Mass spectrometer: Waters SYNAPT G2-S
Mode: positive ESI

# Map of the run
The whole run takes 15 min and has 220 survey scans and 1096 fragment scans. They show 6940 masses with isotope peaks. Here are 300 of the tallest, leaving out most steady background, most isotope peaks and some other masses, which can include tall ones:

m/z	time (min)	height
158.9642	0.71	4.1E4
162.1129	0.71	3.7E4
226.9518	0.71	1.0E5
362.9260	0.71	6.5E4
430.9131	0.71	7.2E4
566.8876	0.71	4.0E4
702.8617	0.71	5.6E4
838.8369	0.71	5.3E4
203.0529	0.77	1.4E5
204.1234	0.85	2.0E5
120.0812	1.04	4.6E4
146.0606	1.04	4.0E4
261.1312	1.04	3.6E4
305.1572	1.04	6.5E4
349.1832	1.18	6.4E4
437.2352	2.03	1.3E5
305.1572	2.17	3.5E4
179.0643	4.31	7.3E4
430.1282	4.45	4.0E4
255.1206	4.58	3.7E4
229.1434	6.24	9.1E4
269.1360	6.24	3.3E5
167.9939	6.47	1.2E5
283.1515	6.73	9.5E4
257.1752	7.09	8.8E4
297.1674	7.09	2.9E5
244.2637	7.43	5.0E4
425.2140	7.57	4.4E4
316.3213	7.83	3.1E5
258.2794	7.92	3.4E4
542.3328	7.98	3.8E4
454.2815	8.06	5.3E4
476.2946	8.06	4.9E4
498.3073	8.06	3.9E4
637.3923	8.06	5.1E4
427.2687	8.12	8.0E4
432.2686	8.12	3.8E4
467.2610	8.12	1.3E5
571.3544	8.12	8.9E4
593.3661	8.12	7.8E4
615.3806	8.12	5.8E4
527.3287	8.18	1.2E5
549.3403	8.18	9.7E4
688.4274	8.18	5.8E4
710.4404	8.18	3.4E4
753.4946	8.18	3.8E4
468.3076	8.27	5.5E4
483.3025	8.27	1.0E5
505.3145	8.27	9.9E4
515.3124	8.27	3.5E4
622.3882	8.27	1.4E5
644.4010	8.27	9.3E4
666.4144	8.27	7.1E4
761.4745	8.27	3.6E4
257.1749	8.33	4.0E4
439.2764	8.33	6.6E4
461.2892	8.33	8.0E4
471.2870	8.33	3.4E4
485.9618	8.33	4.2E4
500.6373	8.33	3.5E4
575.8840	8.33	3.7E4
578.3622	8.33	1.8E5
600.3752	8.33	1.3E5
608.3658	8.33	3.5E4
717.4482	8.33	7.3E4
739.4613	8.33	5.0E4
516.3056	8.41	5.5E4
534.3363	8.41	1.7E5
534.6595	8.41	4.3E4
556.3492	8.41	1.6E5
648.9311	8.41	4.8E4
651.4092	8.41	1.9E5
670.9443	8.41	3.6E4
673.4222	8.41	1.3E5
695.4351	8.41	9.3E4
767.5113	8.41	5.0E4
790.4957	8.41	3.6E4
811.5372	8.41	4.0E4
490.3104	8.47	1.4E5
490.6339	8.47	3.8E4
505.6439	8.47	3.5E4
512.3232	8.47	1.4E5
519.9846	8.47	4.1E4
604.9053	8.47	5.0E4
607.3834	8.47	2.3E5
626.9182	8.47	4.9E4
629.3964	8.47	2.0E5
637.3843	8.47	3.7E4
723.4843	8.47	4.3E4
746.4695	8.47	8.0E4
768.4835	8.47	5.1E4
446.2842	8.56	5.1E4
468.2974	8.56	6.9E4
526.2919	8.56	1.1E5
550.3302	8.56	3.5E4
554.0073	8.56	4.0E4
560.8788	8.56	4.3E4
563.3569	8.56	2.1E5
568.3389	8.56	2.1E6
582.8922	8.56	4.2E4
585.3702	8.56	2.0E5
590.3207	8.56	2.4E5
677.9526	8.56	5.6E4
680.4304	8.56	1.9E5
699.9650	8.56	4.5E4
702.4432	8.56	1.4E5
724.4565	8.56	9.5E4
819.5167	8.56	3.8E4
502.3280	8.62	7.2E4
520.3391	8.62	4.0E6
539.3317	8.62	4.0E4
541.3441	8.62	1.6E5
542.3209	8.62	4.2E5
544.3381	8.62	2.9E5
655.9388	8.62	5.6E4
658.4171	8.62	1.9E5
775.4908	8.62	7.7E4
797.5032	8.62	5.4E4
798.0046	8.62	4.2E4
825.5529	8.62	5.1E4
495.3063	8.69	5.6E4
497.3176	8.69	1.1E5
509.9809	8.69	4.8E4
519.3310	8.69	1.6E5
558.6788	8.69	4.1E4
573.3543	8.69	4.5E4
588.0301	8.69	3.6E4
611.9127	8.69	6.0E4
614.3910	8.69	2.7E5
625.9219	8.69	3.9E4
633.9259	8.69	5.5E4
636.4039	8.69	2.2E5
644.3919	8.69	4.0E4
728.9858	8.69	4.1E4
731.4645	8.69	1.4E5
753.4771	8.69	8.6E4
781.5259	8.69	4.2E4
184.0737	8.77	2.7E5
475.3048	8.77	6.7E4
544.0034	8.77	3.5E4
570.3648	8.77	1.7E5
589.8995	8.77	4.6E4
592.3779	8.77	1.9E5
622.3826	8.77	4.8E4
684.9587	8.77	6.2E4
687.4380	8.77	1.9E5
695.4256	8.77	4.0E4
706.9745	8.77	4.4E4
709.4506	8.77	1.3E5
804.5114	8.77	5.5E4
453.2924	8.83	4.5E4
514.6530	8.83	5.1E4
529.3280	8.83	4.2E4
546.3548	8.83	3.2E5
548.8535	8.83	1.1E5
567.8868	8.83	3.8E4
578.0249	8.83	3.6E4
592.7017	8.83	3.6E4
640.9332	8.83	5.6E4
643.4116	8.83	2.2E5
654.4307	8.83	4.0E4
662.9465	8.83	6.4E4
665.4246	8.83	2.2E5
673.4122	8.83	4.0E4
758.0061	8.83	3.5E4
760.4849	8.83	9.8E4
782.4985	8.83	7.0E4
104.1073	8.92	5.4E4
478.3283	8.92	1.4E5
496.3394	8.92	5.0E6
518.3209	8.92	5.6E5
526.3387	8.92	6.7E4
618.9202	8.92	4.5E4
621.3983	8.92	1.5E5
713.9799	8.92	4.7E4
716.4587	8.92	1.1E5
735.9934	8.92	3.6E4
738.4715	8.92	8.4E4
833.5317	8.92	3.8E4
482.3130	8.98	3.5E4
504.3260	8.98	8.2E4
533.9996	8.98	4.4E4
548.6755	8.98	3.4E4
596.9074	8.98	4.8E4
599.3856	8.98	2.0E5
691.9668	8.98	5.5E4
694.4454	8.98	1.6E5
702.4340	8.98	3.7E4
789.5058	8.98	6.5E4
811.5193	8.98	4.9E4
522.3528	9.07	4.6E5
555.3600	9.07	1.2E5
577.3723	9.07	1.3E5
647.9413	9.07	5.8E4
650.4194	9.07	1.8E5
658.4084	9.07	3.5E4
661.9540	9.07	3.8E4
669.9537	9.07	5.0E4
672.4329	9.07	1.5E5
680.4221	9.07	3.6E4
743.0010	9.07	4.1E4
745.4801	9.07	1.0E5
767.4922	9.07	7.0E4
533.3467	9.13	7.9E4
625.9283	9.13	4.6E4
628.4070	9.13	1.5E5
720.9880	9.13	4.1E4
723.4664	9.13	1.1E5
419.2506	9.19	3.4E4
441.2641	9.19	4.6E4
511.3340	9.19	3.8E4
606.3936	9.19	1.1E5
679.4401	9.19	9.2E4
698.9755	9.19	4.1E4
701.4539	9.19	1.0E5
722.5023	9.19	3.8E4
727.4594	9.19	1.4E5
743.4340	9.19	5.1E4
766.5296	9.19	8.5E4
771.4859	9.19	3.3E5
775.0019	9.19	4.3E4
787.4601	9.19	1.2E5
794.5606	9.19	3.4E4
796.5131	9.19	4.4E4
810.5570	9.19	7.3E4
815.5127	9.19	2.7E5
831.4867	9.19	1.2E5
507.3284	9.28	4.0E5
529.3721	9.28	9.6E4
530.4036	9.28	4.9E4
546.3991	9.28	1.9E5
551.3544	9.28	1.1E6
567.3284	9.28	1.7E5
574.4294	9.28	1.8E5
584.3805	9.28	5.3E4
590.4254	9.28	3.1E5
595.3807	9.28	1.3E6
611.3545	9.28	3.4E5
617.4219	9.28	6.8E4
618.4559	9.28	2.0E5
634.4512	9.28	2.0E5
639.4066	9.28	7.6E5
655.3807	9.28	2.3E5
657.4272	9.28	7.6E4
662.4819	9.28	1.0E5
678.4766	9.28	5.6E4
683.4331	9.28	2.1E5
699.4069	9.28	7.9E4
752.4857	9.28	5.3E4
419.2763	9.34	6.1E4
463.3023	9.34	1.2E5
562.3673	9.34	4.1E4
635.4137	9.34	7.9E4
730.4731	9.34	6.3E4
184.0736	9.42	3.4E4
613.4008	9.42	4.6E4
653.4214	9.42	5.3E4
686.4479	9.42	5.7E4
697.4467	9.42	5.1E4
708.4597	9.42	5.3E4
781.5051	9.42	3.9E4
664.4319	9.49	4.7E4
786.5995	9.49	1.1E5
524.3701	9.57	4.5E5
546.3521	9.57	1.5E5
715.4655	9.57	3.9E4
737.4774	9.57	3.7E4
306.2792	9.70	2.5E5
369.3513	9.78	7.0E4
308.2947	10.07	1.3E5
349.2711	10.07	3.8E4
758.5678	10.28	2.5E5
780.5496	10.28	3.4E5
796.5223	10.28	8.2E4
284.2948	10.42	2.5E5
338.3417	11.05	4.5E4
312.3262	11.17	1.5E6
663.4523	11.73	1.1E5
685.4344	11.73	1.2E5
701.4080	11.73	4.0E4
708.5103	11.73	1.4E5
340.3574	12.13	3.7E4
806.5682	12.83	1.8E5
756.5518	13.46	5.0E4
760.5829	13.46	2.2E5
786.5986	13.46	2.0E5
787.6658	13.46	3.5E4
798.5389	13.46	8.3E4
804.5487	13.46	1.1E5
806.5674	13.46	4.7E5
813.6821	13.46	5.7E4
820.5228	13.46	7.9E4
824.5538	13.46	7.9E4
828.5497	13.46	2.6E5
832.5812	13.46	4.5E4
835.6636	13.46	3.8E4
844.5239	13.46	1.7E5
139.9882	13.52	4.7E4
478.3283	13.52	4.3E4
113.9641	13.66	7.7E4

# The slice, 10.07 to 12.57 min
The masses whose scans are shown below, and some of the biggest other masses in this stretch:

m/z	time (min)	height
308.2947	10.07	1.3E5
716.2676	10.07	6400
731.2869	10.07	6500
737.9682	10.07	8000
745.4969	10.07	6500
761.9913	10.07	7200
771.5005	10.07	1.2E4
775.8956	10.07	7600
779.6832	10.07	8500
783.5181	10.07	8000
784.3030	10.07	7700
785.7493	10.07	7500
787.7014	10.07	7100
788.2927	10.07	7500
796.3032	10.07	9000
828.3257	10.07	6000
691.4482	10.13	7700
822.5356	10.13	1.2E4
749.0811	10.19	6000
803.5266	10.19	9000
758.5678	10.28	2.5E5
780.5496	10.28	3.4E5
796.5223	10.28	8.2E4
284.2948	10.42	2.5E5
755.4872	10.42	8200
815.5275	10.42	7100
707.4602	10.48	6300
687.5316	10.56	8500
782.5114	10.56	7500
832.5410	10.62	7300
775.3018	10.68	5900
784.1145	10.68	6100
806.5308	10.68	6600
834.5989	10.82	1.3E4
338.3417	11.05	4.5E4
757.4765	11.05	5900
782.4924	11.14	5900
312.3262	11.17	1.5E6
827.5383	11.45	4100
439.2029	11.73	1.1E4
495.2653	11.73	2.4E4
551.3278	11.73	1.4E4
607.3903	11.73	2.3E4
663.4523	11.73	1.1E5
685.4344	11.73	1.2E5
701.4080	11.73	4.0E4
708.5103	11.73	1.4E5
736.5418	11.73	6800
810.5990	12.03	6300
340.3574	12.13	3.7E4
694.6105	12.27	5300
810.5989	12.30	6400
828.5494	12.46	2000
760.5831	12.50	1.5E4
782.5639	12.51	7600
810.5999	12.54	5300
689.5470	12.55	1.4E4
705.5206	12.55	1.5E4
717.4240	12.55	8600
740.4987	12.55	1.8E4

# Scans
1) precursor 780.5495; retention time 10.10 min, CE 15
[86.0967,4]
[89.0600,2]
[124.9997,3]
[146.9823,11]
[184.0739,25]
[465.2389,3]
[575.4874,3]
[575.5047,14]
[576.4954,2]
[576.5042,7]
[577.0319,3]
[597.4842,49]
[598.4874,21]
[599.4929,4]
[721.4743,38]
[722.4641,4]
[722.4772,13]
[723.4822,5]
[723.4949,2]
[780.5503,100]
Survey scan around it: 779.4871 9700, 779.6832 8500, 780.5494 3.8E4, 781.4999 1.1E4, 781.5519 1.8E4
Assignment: Tentatively the lipid PC 34:2 (C42H80NO8P, [M+Na]+). Confidence 0.59. The spectrum may be mixed.
Peak assignments:
  m/z 86.0967 C5H12N+
  m/z 146.9823 C2H5NaO4P+
  m/z 465.2389 C23H39NaO6P+
  m/z 721.4743 C39H71NaO8P+ (loss of C3H9N)
  m/z 723.4949 C39H73NaO8P+ (loss of C3H7N)
  m/z 780.5503 C42H80NNaO8P+ (precursor)

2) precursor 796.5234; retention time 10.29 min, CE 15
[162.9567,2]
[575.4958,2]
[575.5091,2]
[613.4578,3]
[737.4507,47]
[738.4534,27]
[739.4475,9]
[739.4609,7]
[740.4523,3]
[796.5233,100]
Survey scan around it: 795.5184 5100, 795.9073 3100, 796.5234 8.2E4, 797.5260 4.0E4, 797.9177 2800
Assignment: Comes out with scan 1, and together they fit one molecule, C42H80NO8P, as [M+Na]+ there and [M+K]+ here. Likely the lipid PC 34:2 (C42H80NO8P, [M+K]+). Another ion of the same compound would help confirm this. Confidence 0.89.
Peak assignments:
  m/z 162.9567 C2H5KO4P+
  m/z 737.4507 C39H71KO8P+ (loss of C3H9N)
  m/z 738.4534 C38H70KNO8P+ (loss of C4H10)
  m/z 739.4609 C38H71KNO8P+•
  m/z 796.5233 C42H80KNO8P+ (precursor)

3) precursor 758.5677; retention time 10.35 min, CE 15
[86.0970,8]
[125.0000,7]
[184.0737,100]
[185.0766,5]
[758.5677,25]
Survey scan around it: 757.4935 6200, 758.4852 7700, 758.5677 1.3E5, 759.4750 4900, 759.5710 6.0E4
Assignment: Comes out with scan 2, and the two masses fit one molecule, C42H80NO8P, as [M+K]+ there and [M+H]+ here. Tentatively the lipid PC 34:2 (C42H80NO8P, [M+H]+). Confidence 0.54.
Peak assignments:
  m/z 86.0970 C5H12N+
  m/z 125.0000 C2H6O4P+
  m/z 184.0737 C5H15NO4P+
  m/z 758.5677 C42H81NO8P+ (precursor)

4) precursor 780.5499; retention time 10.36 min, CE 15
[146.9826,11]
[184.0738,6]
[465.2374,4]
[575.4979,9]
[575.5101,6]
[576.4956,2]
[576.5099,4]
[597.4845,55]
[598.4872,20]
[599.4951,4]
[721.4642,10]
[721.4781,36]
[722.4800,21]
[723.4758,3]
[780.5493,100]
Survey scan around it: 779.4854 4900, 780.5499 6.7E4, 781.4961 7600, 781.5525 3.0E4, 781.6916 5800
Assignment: Elutes with scan 2, and together they fit one molecule, C42H80NO8P, as [M+K]+ there and [M+Na]+ here. Tentatively the lipid PC 34:2 (C42H80NO8P, [M+Na]+). Confidence 0.59. The spectrum may be mixed.
Peak assignments:
  m/z 146.9826 C2H5NaO4P+
  m/z 465.2374 C23H39NaO6P+
  m/z 721.4781 C39H71NaO8P+ (loss of C3H9N)
  m/z 780.5493 C42H80NNaO8P+ (precursor)

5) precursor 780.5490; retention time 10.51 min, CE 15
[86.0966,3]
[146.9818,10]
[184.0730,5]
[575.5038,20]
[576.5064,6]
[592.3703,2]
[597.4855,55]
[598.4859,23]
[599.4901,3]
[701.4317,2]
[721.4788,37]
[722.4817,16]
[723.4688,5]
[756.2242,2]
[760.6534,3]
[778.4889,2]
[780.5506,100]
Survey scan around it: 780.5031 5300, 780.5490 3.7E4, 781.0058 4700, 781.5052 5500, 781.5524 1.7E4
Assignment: This mass peaks at the same time as that of scan 2, and together they fit one molecule, C42H80NO8P, as [M+K]+ there and [M+Na]+ here. Tentatively the lipid PC 34:2 (C42H80NO8P, [M+Na]+). Confidence 0.59. The spectrum may be mixed.
Peak assignments:
  m/z 86.0966 C5H12N+
  m/z 146.9818 C2H5NaO4P+
  m/z 592.3703 C31H56NNaO6P+
  m/z 721.4788 C39H71NaO8P+ (loss of C3H9N)
  m/z 780.5506 C42H80NNaO8P+ (precursor)

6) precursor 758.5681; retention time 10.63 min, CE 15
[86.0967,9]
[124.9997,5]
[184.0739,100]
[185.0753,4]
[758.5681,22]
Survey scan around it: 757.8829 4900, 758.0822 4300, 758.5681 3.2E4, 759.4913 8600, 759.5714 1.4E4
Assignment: This mass peaks at the same time as that of scan 2, and the two masses fit one molecule, C42H80NO8P, as [M+K]+ there and [M+H]+ here. Tentatively the lipid PC 34:2 (C42H80NO8P, [M+H]+). Confidence 0.54. The spectrum may be mixed.
Peak assignments:
  m/z 86.0967 C5H12N+
  m/z 124.9997 C2H6O4P+
  m/z 184.0739 C5H15NO4P+
  m/z 758.5681 C42H81NO8P+ (precursor)

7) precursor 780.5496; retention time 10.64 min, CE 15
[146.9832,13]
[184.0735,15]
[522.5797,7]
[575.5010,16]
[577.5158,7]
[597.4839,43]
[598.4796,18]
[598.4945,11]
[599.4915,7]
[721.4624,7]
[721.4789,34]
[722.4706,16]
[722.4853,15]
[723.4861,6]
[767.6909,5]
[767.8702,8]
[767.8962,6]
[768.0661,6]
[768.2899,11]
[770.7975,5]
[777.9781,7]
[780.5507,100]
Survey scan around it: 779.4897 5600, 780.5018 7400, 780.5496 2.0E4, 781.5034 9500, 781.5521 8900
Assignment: This mass peaks at the same time as that of scan 2, and together they fit one molecule, C42H80NO8P, as [M+K]+ there and [M+Na]+ here. Likely the lipid PC 34:2 (C42H80NO8P, [M+Na]+). Confidence 0.89. The spectrum may be mixed.
Peak assignments:
  m/z 146.9832 C2H5NaO4P+
  m/z 721.4789 C39H71NaO8P+ (loss of C3H9N)
  m/z 722.4706 C38H70NNaO8P+ (loss of C4H10)
  m/z 722.4853 C39H72NaO8P+•
  m/z 780.5507 C42H80NNaO8P+ (precursor)

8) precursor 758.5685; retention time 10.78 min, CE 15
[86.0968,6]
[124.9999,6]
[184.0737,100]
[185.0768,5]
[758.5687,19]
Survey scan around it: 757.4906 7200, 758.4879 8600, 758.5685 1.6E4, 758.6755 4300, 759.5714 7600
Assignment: This mass peaks at the same time as that of scan 2, and the two masses fit one molecule, C42H80NO8P, as [M+K]+ there and [M+H]+ here. Lipid PC 34:2 (C42H80NO8P, [M+H]+); chains and positions are not fixed. This scan alone may not settle the call. Confidence 0.92. The spectrum may be mixed.
Peak assignments:
  m/z 86.0968 C5H12N+
  m/z 124.9999 C2H6O4P+
  m/z 184.0737 C5H15NO4P+
  m/z 758.5687 C42H81NO8P+ (precursor)

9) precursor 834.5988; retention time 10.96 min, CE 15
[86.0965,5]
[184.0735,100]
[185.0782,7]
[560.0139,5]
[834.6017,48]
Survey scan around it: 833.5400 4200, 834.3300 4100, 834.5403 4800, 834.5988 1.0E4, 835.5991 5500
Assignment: Likely formula C48H84NO8P ([M+H]+, ion C48H85NO8P+). Confidence 0.93. Class: Glycerophospholipids. This scan alone may not settle the call. The spectrum may be mixed.
Peak assignments:
  m/z 86.0965 C5H12N+
  m/z 184.0735 C5H15NO4P+
  m/z 834.6017 C48H85NO8P+ (precursor)

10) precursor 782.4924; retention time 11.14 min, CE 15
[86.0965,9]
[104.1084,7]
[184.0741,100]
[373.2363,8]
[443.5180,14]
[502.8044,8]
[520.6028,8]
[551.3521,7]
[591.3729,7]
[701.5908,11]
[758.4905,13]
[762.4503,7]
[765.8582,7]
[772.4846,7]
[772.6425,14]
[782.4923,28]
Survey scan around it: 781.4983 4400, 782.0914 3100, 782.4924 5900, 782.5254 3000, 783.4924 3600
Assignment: Best ion formula, uncertain: C42H73NO10P+. Confidence 0.66. Class: Glycerophospholipids. The spectrum may be mixed.
Peak assignments:
  m/z 86.0965 C5H12N+
  m/z 184.0741 C5H15NO4P+
  m/z 551.3521 C31H52O6P+
  m/z 782.4923 C42H73NO10P+ (precursor)

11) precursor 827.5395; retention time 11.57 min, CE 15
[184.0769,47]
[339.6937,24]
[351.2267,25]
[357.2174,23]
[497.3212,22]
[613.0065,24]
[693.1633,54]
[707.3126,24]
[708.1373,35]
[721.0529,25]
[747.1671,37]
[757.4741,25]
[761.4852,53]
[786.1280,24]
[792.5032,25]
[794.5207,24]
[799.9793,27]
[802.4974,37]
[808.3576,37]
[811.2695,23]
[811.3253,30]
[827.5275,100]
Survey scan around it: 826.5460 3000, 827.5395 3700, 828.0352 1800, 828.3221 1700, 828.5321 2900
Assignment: Best ion formula, uncertain: C46H78NNaO8P+. What was isolated is the M+1 isotope of that ion. The spectrum may be mixed.

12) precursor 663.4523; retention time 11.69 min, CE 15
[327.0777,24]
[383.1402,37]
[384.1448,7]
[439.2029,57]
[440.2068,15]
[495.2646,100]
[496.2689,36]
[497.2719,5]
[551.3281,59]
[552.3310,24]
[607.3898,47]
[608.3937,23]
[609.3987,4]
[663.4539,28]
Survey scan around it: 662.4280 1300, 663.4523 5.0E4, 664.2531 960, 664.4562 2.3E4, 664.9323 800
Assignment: C42H63O4P, seen as [M+H]+. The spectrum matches Tris(2,4-di-tert-butylphenyl)phosphate, CC(C)(C)c1ccc(OP(=O)(Oc2ccc(C(C)(C)C)cc2C(C)(C)C)Oc2ccc(C(C)(C)C)cc2C(C)(C)C)c(C(C)(C)C)c1 (MSI level 2). Class: Organic acids and derivatives / Organic phosphoric acids and derivatives.
Peak assignments:
  m/z 327.0777 C18H16O4P+
  m/z 383.1402 C22H24O4P+
  m/z 439.2029 C26H32O4P+
  m/z 495.2646 C30H40O4P+
  m/z 551.3281 C34H48O4P+
  m/z 607.3898 C38H56O4P+ (loss of C4H8)
  m/z 663.4539 C42H64O4P+ (precursor)

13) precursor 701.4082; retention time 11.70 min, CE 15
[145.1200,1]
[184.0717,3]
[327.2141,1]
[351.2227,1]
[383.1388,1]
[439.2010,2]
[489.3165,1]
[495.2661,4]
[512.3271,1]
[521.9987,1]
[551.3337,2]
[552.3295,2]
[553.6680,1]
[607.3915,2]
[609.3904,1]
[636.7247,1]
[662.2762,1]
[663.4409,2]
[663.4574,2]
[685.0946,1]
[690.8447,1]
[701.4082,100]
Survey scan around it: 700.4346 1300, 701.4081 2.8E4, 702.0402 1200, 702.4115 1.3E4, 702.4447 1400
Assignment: Appears at about the same time as scan 12, and the two masses fit one molecule, C42H63O4P, as [M+H]+ there and [M+K]+ here. Without that clue: No confident match or formula.

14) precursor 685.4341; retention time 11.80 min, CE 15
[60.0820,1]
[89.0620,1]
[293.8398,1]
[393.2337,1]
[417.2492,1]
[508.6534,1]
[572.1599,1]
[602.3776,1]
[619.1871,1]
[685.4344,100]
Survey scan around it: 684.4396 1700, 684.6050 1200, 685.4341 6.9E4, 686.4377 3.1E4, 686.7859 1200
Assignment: Comes out with scan 12, and the two masses fit one molecule, C42H63O4P, as [M+H]+ there and [M+Na]+ here. That would make the ion C42H63NaO4P+.

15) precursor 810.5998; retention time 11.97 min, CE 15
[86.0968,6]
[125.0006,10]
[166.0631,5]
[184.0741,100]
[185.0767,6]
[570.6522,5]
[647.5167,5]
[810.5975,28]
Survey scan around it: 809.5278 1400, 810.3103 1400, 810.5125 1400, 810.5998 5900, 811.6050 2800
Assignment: Lipid PC 38:4 (C46H84NO8P, [M+H]+); chains and positions are not fixed. This scan alone may not settle the call. Confidence 0.91. The spectrum may be mixed.
Peak assignments:
  m/z 86.0968 C5H12N+
  m/z 125.0006 C2H6O4P+
  m/z 166.0631 C5H13NO3P+
  m/z 184.0741 C5H15NO4P+
  m/z 647.5167 C40H72O4P+
  m/z 810.5975 C46H85NO8P+ (precursor)

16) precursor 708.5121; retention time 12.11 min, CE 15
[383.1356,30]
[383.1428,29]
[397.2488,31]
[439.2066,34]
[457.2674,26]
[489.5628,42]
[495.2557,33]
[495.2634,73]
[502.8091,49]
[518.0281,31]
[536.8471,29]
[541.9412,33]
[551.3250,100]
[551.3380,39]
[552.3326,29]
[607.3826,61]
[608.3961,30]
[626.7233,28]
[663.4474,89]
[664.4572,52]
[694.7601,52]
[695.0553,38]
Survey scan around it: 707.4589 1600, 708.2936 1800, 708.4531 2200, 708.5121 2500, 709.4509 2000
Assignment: Tentative formulas, best first: C37H75NO9P+ 0.12. The spectrum may be mixed.

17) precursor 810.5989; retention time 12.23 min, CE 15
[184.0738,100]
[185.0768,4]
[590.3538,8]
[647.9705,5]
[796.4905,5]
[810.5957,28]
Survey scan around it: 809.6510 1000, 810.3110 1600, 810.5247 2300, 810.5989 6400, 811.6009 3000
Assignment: Likely formula C46H84NO8P ([M+H]+, ion C46H85NO8P+). Confidence 0.80. Class: Glycerophospholipids. The spectrum may be mixed.
Peak assignments:
  m/z 184.0738 C5H15NO4P+
  m/z 810.5957 C46H85NO8P+ (precursor)

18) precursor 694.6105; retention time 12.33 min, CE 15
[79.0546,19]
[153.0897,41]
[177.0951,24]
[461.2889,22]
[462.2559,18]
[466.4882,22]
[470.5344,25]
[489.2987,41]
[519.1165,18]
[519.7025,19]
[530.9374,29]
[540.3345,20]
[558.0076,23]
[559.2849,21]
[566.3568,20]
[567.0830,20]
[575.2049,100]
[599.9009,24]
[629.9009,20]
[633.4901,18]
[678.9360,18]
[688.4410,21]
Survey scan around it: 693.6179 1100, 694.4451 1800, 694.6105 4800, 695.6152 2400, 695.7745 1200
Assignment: Not annotated. The spectrum may be mixed.

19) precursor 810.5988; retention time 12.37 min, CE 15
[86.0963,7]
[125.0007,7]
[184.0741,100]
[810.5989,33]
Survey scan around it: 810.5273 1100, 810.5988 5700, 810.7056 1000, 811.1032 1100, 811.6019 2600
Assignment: Likely formula C46H84NO8P ([M+H]+, ion C46H85NO8P+). Confidence 0.90. Class: Glycerophospholipids. This scan alone may not settle the call. The spectrum may be mixed.
Peak assignments:
  m/z 86.0963 C5H12N+
  m/z 125.0007 C2H6O4P+
  m/z 184.0741 C5H15NO4P+
  m/z 810.5989 C46H85NO8P+ (precursor)

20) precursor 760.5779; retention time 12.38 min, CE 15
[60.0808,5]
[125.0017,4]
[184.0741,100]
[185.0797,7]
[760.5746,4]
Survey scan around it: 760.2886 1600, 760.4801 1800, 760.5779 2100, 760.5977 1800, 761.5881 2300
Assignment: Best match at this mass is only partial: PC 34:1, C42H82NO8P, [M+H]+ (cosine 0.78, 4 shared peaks). The spectrum may be mixed.

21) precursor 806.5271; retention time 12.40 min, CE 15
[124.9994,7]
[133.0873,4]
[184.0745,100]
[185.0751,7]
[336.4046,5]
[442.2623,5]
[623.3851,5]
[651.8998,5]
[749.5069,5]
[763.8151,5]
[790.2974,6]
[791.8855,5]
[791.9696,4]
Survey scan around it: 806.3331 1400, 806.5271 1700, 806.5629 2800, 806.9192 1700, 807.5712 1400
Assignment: Best ion formula, uncertain: C45H77NO9P+. Confidence 0.64. The spectrum may be mixed.
Peak assignments:
  m/z 124.9994 C2H6O4P+
  m/z 184.0745 C5H15NO4P+
  m/z 442.2623 C26H36NO5+

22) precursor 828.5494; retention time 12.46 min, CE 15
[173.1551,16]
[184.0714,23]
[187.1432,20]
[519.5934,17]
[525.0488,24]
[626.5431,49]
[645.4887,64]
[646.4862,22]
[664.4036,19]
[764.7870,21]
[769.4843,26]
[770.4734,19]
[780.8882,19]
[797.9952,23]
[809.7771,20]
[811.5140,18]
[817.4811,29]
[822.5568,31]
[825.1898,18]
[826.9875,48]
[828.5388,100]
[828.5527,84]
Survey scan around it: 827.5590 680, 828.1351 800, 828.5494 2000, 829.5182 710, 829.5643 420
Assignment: Best ion formula, uncertain: C46H80NNaO8P+. This scan alone may not settle the call. The spectrum may be mixed.

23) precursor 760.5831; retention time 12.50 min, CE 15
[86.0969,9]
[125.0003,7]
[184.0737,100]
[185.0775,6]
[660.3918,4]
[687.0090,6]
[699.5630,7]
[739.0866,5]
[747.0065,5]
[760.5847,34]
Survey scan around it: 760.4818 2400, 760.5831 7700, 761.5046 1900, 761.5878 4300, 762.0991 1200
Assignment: Likely formula C42H82NO8P ([M+H]+, ion C42H83NO8P+). Confidence 0.97. Class: Glycerophospholipids. The spectrum may be mixed.
Peak assignments:
  m/z 86.0969 C5H12N+
  m/z 125.0003 C2H6O4P+
  m/z 184.0737 C5H15NO4P+
  m/z 760.5847 C42H83NO8P+ (precursor)

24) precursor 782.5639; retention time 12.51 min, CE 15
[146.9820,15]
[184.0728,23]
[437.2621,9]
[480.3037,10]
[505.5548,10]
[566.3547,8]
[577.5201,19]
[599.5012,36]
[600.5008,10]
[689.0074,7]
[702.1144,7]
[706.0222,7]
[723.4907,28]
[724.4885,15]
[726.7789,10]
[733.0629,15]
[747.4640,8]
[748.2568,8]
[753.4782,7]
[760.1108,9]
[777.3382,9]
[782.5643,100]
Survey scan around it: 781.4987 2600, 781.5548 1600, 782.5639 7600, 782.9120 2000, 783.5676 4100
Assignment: Best ion formula, uncertain: C42H82NNaO8P+. The spectrum may be mixed.

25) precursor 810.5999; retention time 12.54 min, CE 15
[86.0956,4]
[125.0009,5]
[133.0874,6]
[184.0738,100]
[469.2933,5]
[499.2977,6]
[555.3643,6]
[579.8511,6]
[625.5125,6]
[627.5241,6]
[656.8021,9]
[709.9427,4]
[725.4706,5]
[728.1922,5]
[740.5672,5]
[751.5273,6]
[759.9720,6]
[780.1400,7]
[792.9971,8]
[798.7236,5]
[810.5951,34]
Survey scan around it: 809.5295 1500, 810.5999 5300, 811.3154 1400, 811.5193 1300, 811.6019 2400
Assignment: Likely the lipid PC 38:4 (C46H84NO8P, [M+H]+). Confidence 0.81. The spectrum may be mixed.
Peak assignments:
  m/z 86.0956 C5H12N+
  m/z 125.0009 C2H6O4P+
  m/z 184.0738 C5H15NO4P+
  m/z 469.2933 C22H46O8P+
  m/z 751.5273 C43H76O8P+ (loss of C3H9N)
  m/z 810.5951 C46H85NO8P+ (precursor)

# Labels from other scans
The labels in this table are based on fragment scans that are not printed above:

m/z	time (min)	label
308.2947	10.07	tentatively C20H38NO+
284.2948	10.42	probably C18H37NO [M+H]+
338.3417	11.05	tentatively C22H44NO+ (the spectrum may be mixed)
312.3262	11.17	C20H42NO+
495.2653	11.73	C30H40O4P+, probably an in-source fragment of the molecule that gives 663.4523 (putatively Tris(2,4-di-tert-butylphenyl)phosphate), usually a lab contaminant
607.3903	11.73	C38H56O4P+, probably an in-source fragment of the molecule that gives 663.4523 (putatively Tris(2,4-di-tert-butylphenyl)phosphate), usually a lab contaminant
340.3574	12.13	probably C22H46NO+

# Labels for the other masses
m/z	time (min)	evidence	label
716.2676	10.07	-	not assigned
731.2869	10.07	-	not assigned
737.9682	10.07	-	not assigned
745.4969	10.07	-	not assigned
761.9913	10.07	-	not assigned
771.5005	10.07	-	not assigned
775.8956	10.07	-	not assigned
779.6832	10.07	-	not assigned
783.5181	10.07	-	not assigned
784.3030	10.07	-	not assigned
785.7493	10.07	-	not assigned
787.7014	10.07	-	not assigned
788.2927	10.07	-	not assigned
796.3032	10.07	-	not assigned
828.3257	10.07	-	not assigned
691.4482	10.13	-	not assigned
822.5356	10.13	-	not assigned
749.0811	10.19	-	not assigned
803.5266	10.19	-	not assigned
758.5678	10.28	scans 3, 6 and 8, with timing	probably [M+H]+ of the molecule that gives 780.5496 (likely PC 34:2)
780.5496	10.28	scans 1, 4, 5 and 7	likely PC 34:2, C42H80NO8P [M+Na]+ (the spectrum may be mixed)
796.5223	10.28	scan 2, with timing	probably [M+K]+ of the molecule that gives 780.5496 (likely PC 34:2)
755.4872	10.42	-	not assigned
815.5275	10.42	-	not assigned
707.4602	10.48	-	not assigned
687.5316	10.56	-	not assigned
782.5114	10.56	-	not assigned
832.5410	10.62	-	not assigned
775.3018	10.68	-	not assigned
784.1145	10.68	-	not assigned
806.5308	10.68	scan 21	tentatively C45H77NO9P+ (the spectrum may be mixed)
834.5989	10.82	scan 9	probably C48H84NO8P [M+H]+ (the spectrum may be mixed)
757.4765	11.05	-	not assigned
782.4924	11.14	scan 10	tentatively C42H73NO10P+ (the spectrum may be mixed)
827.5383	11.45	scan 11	perhaps an isotope peak of C46H78NNaO8P+
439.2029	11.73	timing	probably an in-source fragment of the molecule that gives 663.4523 (putatively Tris(2,4-di-tert-butylphenyl)phosphate), usually a lab contaminant
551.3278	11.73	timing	probably an in-source fragment of the molecule that gives 663.4523 (putatively Tris(2,4-di-tert-butylphenyl)phosphate), usually a lab contaminant
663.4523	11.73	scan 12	putatively Tris(2,4-di-tert-butylphenyl)phosphate, C42H63O4P [M+H]+, usually a lab contaminant
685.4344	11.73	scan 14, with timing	probably [M+Na]+ of the molecule that gives 663.4523 (putatively Tris(2,4-di-tert-butylphenyl)phosphate), usually a lab contaminant
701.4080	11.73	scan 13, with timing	probably [M+K]+ of the molecule that gives 663.4523 (putatively Tris(2,4-di-tert-butylphenyl)phosphate), usually a lab contaminant
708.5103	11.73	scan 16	not assigned
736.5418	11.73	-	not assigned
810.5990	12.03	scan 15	likely PC 38:4, C46H84NO8P [M+H]+ (the spectrum may be mixed)
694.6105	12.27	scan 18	not assigned
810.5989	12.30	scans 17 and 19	probably C46H84NO8P [M+H]+ (the spectrum may be mixed)
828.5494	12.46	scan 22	tentatively C46H80NNaO8P+ (the spectrum may be mixed)
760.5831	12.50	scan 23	probably C42H82NO8P [M+H]+ (the spectrum may be mixed)
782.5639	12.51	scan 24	tentatively C42H82NNaO8P+ (the spectrum may be mixed)
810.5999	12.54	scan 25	likely PC 38:4, C46H84NO8P [M+H]+ (the spectrum may be mixed)
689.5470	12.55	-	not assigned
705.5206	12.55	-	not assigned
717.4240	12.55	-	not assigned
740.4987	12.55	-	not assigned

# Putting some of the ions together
- At 10.28 min, 3 masses probably come from one molecule, likely PC 34:2 (C42H80NO8P): 780.5496 [M+Na]+, 758.5678 [M+H]+ and 796.5223 [M+K]+.
- At 11.73 min, 7 masses probably come from one molecule, putatively Tris(2,4-di-tert-butylphenyl)phosphate (C42H63O4P), usually a lab contaminant: 663.4523 [M+H]+, 685.4344 [M+Na]+, 701.4080 [M+K]+, 439.2029 fragment, 495.2653 fragment, 551.3278 fragment and 607.3903 fragment.